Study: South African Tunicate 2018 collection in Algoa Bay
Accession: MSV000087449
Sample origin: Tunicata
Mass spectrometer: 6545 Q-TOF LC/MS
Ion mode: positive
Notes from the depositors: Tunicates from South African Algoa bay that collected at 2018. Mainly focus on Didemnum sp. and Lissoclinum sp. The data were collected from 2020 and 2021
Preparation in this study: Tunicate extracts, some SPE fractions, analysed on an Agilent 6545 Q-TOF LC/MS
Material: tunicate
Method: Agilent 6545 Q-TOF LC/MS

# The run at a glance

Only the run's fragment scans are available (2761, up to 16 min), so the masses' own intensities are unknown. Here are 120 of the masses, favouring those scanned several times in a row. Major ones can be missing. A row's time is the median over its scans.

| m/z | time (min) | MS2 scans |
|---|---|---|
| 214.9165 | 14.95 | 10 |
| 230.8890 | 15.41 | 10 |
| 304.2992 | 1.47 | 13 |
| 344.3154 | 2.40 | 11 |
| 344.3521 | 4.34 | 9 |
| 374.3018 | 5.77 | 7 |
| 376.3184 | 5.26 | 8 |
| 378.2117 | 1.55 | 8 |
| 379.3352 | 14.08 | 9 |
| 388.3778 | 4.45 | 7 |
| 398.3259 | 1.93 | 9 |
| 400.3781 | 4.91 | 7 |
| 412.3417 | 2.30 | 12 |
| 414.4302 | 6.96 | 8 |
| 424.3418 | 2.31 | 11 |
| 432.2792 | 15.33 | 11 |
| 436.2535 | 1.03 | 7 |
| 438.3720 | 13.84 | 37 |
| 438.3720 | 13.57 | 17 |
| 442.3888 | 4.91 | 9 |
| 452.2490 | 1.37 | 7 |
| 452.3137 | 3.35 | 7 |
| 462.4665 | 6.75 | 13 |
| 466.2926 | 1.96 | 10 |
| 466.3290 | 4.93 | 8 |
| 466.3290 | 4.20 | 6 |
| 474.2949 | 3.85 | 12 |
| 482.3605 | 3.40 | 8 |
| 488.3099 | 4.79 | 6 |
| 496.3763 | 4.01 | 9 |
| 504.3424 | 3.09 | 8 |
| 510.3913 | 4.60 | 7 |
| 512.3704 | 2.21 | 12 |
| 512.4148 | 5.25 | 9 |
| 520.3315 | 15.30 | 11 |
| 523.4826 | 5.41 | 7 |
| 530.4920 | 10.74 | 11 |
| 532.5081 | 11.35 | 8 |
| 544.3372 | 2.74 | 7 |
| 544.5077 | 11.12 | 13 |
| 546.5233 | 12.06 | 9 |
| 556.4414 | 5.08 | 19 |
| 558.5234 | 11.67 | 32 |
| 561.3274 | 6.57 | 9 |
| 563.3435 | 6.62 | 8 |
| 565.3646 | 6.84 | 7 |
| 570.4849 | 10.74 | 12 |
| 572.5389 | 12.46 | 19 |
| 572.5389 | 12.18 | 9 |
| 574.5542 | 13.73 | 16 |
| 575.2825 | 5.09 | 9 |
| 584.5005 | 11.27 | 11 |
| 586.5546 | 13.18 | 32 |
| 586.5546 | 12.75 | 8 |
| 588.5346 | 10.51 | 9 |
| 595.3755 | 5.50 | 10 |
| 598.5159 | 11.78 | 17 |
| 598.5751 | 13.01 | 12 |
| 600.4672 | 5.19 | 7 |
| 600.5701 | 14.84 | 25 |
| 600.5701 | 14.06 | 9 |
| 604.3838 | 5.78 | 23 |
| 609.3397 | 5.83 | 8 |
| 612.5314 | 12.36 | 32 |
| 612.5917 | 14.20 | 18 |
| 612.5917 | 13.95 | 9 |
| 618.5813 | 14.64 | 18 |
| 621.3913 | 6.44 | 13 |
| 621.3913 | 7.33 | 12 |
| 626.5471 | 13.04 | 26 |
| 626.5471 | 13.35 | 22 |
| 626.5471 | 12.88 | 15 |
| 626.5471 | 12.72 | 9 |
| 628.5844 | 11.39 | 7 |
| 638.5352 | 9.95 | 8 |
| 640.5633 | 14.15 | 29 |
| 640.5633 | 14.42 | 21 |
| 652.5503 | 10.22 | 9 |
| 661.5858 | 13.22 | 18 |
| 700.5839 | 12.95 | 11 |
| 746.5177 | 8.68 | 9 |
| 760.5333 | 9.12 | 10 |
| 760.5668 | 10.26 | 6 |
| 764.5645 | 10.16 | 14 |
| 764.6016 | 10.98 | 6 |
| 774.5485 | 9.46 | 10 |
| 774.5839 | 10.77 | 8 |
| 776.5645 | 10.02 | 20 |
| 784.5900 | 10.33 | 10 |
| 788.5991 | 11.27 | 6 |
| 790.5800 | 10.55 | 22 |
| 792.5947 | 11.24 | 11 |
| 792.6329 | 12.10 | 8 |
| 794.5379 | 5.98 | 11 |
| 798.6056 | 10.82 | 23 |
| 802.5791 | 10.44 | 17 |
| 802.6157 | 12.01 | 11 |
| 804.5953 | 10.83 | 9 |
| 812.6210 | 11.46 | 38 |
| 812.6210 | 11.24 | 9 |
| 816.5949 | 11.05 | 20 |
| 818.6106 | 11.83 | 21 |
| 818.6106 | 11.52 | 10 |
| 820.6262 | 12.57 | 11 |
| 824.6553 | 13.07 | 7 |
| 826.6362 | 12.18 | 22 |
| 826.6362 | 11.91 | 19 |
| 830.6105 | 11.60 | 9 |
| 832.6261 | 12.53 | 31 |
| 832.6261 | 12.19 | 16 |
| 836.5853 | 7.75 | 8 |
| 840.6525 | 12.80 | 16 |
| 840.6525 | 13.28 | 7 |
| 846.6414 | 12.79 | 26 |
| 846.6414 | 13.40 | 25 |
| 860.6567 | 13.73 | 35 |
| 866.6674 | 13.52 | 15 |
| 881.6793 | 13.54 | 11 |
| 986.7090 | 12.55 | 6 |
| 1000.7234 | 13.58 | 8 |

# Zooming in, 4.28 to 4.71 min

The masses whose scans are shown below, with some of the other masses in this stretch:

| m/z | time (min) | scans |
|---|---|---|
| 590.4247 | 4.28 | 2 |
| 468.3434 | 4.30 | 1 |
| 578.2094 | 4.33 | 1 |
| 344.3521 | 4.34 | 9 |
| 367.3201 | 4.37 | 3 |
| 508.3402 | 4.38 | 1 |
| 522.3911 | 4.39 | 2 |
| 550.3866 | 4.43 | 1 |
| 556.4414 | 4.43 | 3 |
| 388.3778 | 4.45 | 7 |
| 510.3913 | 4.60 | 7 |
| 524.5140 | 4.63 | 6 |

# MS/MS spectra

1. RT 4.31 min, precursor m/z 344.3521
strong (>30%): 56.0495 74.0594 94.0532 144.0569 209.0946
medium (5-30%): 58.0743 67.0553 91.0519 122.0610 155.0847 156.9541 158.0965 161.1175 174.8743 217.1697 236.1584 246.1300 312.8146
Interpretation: Ion formula C21H46NO2+; adduct and structure open. A better scan would help confirm this. Some main peaks are unassigned, so the spectrum may be mixed.

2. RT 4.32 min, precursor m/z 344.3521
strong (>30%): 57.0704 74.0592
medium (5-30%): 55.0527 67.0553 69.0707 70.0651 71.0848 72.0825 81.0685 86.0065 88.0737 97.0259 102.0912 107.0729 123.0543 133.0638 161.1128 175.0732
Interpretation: Tentative composition C21H46NO2+.

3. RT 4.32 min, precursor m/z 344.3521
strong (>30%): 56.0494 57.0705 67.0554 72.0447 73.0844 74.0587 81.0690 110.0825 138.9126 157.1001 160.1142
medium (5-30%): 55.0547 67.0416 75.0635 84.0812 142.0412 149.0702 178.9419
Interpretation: Ion formula C21H46NO2+; adduct and structure open. A better scan would help confirm this.

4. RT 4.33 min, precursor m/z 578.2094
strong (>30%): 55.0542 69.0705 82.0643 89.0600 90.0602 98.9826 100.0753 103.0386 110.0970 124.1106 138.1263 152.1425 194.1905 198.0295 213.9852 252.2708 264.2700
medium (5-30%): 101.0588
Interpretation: Low-mass fragments fit 152.1425 C10H18N+, 138.1263 C9H16N+, 103.0386 C4H7O3+, 89.0600 C4H9O2+, 82.0643 C5H8N+, 55.0542 C4H7+. Formula: undetermined. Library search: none.

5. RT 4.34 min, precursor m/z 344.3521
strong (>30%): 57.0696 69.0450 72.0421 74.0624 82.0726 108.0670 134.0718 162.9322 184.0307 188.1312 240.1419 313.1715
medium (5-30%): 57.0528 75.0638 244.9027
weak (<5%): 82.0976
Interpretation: Ion formula C21H46NO2+; adduct and structure open. A better scan would help confirm this. Some main peaks are unassigned, so the spectrum may be mixed.

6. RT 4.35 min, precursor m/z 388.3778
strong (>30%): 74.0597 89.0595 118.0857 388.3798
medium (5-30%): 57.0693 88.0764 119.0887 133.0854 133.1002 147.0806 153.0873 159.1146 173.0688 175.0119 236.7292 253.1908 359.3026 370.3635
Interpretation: Low-mass fragments fit 133.1002 C10H13+, 118.0857 C5H12NO2+, 89.0595 C4H9O2+, 74.0597 C3H8NO+, 57.0693 C4H9+. Formula: undetermined. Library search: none.

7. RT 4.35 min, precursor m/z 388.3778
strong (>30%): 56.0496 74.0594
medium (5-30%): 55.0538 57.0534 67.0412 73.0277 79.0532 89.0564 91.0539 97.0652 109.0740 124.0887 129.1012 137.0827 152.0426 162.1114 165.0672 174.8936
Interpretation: Candidate ion formulas, none certain: C23H50NO3+ 0.53. The first would be C23H49NO3 as [M+H]+. If C23H50NO3+: assigned ions: 162.1114 C7H16NO3+, 97.0652 C6H9O+, 91.0539 C7H7+, 79.0532 C6H7+, 74.0594 C3H8NO+, 73.0277 C3H5O2+, 56.0496 C3H6N+, 55.0538 C4H7+. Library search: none.

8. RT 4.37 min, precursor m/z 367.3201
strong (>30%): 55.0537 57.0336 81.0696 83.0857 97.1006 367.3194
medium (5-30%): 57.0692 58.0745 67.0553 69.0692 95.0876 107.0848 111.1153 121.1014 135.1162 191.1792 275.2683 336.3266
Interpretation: Low-mass fragments fit 135.1162 C10H15+, 121.1014 C9H13+, 107.0848 C8H11+, 97.1006 C7H13+, 83.0857 C6H11+, 81.0696 C6H9+, 69.0692 C5H9+, 57.0692 C4H9+, 57.0336 C3H5O+, 55.0537 C4H7+. Formula: undetermined. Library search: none.

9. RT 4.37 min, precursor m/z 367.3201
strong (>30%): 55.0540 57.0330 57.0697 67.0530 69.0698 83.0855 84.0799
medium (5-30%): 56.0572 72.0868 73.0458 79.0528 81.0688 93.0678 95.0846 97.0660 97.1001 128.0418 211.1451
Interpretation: Low-mass fragments fit 97.1001 C7H13+, 95.0846 C7H11+, 84.0799 C5H10N+, 83.0855 C6H11+, 81.0688 C6H9+, 69.0698 C5H9+, 57.0697 C4H9+, 57.0330 C3H5O+, 55.0540 C4H7+. Formula: undetermined. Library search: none.

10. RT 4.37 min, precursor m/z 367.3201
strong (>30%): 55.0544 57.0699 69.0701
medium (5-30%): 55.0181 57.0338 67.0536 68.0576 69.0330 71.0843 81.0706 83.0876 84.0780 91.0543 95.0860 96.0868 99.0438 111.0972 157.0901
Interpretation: Tentative composition C23H43O3+.
Fragment ions: m/z 55.0181 C3H3O+; m/z 55.0544 C4H7+; m/z 57.0338 C3H5O+; m/z 57.0699 C4H9+; m/z 67.0536 C5H7+; m/z 69.0330 C4H5O+; m/z 69.0701 C5H9+; m/z 71.0843 C5H11+; m/z 91.0543 C7H7+; m/z 95.0860 C7H11+; m/z 99.0438 C5H7O2+

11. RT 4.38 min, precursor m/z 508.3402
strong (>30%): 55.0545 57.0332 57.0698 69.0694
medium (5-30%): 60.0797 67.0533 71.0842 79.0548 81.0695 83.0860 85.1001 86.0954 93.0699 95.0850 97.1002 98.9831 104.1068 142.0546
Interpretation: Tentative composition C25H51NO7P+.
Fragment ions: m/z 55.0545 C4H7+; m/z 57.0332 C3H5O+; m/z 57.0698 C4H9+; m/z 60.0797 C3H10N+; m/z 67.0533 C5H7+; m/z 69.0694 C5H9+; m/z 79.0548 C6H7+; m/z 81.0695 C6H9+; m/z 83.0860 C6H11+; m/z 85.1001 C6H13+; m/z 86.0954 C5H12N+; m/z 93.0699 C7H9+; m/z 95.0850 C7H11+; m/z 97.1002 C7H13+; m/z 98.9831 H4O4P+; m/z 104.1068 C5H14NO+

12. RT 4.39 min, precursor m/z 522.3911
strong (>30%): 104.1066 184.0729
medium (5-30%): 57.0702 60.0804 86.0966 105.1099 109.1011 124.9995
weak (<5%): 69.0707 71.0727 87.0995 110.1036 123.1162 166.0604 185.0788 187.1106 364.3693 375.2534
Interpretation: Probably LPC O-19:1, C27H56NO6P, as [M+H]+.
Fragment ions: m/z 57.0702 C4H9+; m/z 60.0804 C3H10N+; m/z 86.0966 C5H12N+; m/z 104.1066 C5H14NO+; m/z 109.1011 C8H13+; m/z 124.9995 C2H6O4P+; m/z 184.0729 C5H15NO4P+

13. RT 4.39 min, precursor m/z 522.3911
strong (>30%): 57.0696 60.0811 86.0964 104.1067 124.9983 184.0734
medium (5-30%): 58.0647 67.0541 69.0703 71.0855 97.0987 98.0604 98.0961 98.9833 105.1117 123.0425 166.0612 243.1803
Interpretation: Probably LPC O-19:1, C27H56NO6P, as [M+H]+.
Fragment ions: m/z 57.0696 C4H9+; m/z 58.0647 C3H8N+; m/z 60.0811 C3H10N+; m/z 67.0541 C5H7+; m/z 69.0703 C5H9+; m/z 71.0855 C5H11+; m/z 86.0964 C5H12N+; m/z 98.0604 C5H8NO+; m/z 98.0961 C6H12N+; m/z 98.9833 H4O4P+; m/z 104.1067 C5H14NO+; m/z 166.0612 C5H13NO3P+; m/z 184.0734 C5H15NO4P+

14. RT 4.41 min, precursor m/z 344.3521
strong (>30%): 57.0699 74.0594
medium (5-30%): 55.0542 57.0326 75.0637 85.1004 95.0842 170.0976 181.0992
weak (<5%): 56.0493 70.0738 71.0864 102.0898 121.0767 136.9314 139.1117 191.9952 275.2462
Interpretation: Ion C21H46NO2+, likely [M+H]+ of C21H45NO2; structure open.
Fragment ions: m/z 55.0542 C4H7+; m/z 57.0326 C3H5O+; m/z 57.0699 C4H9+; m/z 74.0594 C3H8NO+; m/z 85.1004 C6H13+; m/z 95.0842 C7H11+

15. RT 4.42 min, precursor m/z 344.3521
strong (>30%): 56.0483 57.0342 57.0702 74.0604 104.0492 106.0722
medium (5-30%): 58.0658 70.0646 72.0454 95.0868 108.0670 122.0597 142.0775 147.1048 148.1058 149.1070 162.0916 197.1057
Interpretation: Tentative composition C21H46NO2+. A better scan would help confirm this.
Fragment ions: m/z 56.0483 C3H6N+; m/z 57.0342 C3H5O+; m/z 57.0702 C4H9+; m/z 58.0658 C3H8N+; m/z 70.0646 C4H8N+; m/z 74.0604 C3H8NO+

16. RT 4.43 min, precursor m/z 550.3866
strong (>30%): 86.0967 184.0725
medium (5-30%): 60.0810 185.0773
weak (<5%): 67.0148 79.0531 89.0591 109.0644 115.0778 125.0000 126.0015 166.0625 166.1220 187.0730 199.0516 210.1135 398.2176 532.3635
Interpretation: Probably LPC 20:1 or its isomer PC O-20:1, C28H56NO7P, as [M+H]+.
Fragment ions: m/z 60.0810 C3H10N+; m/z 86.0967 C5H12N+; m/z 184.0725 C5H15NO4P+

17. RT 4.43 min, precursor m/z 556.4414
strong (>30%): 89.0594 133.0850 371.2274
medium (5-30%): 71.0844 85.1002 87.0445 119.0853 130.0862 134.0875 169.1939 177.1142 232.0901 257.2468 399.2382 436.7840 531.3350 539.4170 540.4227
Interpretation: [M+NH4]+ of C28H58O9; a weak lead is Octaethylene glycol monododecyl ether, CCCCCCCCCCCCOCCOCCOCCOCCOCCOCCOCCOCCO or something close to it. Likely class: Organooxygen compounds.
Fragment ions: m/z 71.0844 C5H11+; m/z 85.1002 C6H13+; m/z 87.0445 C4H7O2+; m/z 89.0594 C4H9O2+; m/z 119.0853 C9H11+; m/z 133.0850 C6H13O3+; m/z 169.1939 C12H25+; m/z 177.1142 C11H15NO+•; m/z 257.2468 C16H33O2+; m/z 371.2274 C16H35O9+

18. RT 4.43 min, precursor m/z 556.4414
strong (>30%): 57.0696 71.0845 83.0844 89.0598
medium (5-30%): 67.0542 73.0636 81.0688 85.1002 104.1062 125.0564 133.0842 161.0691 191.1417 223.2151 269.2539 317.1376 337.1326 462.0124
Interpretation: Ion C28H62NO9+, likely [M+NH4]+ of C28H58O9; structure open. Likely class: Organooxygen compounds.
Candidates for C28H58O9 [M+NH4]+, with the chance of each: Octaethylene glycol monododecyl ether, CCCCCCCCCCCCOCCOCCOCCOCCOCCOCCOCCOCCO: 0.49; CCCCCCOCCOCCOCCOCCOCCOCCOCCOCCOCCCCCC: 0.05; CCCCCCCCCCCCC(O)COCCOCCOCCOCCOCCOCCOCCO: 0.03; other: 0.43
Fragment ions: m/z 57.0696 C4H9+; m/z 67.0542 C5H7+; m/z 71.0845 C5H11+; m/z 73.0636 C4H9O+; m/z 81.0688 C6H9+; m/z 83.0844 C6H11+; m/z 85.1002 C6H13+; m/z 89.0598 C4H9O2+; m/z 191.1417 C13H19O+

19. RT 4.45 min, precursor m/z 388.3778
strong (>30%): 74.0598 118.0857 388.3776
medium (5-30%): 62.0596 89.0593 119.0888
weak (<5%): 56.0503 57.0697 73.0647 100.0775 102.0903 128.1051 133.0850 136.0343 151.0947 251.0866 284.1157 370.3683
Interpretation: Formula C23H49NO3 ([M+H]+), rings plus double bonds: 0. No structure assigned.
Fragment ions: m/z 62.0596 C2H8NO+; m/z 73.0647 C4H9O+; m/z 74.0598 C3H8NO+; m/z 118.0857 C5H12NO2+; m/z 370.3683 C23H48NO2+ (loss of H2O); m/z 388.3776 C23H50NO3+ (precursor)

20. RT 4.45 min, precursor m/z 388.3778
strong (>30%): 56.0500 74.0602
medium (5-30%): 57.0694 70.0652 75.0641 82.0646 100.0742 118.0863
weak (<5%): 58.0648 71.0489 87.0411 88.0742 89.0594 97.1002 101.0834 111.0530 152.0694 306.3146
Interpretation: Candidate ion formulas, none certain: C23H50NO3+ 0.73. The first would be C23H49NO3 as [M+H]+. If C23H50NO3+: fragments: 118.0863 C5H12NO2+, 82.0646 C5H8N+, 74.0602 C3H8NO+, 70.0652 C4H8N+, 57.0694 C4H9+, 56.0500 C3H6N+. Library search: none.

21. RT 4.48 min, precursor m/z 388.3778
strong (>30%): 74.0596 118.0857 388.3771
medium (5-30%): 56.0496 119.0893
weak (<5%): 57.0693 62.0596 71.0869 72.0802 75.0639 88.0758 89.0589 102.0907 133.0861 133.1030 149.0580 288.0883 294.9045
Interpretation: Candidate ion formulas, none certain: C23H50NO3+ 0.76. The first would be C23H49NO3 as [M+H]+. If C23H50NO3+: fragment formulas: 118.0857 C5H12NO2+, 102.0907 C5H12NO+, 88.0758 C4H10NO+, 74.0596 C3H8NO+, 56.0496 C3H6N+. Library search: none.

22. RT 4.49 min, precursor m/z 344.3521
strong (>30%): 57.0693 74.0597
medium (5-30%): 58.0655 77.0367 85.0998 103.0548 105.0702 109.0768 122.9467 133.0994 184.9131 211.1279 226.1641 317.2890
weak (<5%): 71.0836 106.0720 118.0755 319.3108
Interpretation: Tentative composition C21H46NO2+.
Fragment ions: m/z 57.0693 C4H9+; m/z 58.0655 C3H8N+; m/z 74.0597 C3H8NO+

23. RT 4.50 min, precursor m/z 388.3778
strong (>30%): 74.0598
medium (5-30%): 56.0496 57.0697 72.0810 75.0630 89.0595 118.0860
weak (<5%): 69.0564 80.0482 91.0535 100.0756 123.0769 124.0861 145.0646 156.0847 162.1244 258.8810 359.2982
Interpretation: Candidate ion formulas, none certain: C23H50NO3+ 0.69. The first would be C23H49NO3 as [M+H]+. If C23H50NO3+: peaks explained: 118.0860 C5H12NO2+, 80.0482 C5H6N+, 74.0598 C3H8NO+, 72.0810 C4H10N+, 57.0697 C4H9+, 56.0496 C3H6N+. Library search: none.

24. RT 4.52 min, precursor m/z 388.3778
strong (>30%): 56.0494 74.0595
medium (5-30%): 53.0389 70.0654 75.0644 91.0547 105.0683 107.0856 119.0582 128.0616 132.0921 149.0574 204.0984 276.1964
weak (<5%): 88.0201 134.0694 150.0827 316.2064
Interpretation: Candidate ion formulas, none certain: C23H50NO3+ 0.54. The first would be C23H49NO3 as [M+H]+. If C23H50NO3+: fragment formulas: 107.0856 C8H11+, 91.0547 C7H7+, 74.0595 C3H8NO+, 70.0654 C4H8N+, 56.0494 C3H6N+, 53.0389 C4H5+. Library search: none.

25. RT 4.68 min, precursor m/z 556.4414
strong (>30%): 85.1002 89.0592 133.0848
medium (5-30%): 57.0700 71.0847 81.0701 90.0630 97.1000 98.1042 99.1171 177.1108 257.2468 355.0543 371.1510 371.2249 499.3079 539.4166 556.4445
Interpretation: Ion C28H62NO9+, likely [M+NH4]+ of C28H58O9; structure open. Likely class: Organooxygen compounds.
Candidates for C28H58O9 [M+NH4]+, with the chance of each: Octaethylene glycol monododecyl ether, CCCCCCCCCCCCOCCOCCOCCOCCOCCOCCOCCOCCO: 0.49; other: 0.51
Fragment ions: m/z 57.0700 C4H9+; m/z 71.0847 C5H11+; m/z 81.0701 C6H9+; m/z 85.1002 C6H13+; m/z 89.0592 C4H9O2+; m/z 97.1000 C7H13+; m/z 99.1171 C7H15+; m/z 133.0848 C6H13O3+; m/z 177.1108 C8H17O4+; m/z 257.2468 C16H33O2+; m/z 371.2249 C16H35O9+; m/z 556.4445 C28H62NO9+ (precursor)

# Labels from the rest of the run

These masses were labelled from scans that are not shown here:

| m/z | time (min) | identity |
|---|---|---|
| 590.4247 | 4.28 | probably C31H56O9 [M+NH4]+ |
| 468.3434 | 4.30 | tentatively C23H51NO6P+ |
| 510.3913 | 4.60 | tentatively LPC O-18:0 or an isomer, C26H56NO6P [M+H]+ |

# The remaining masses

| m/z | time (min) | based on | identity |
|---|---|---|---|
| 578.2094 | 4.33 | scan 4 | not assigned |
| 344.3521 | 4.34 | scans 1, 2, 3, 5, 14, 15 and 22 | probably C21H45NO2 [M+H]+ |
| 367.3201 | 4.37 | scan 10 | tentatively C23H43O3+ |
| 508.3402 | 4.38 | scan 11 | tentatively C25H51NO7P+ |
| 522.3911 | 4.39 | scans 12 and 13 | likely LPC O-19:1, C27H56NO6P [M+H]+ |
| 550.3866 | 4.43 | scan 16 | likely LPC 20:1 or its isomer PC O-20:1, C28H56NO7P [M+H]+ |
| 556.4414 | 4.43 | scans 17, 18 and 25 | tentatively Octaethylene glycol monododecyl ether or an isomer, C28H58O9 [M+NH4]+, usually a lab contaminant |
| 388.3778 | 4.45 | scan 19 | probably C23H49NO3 [M+H]+ |
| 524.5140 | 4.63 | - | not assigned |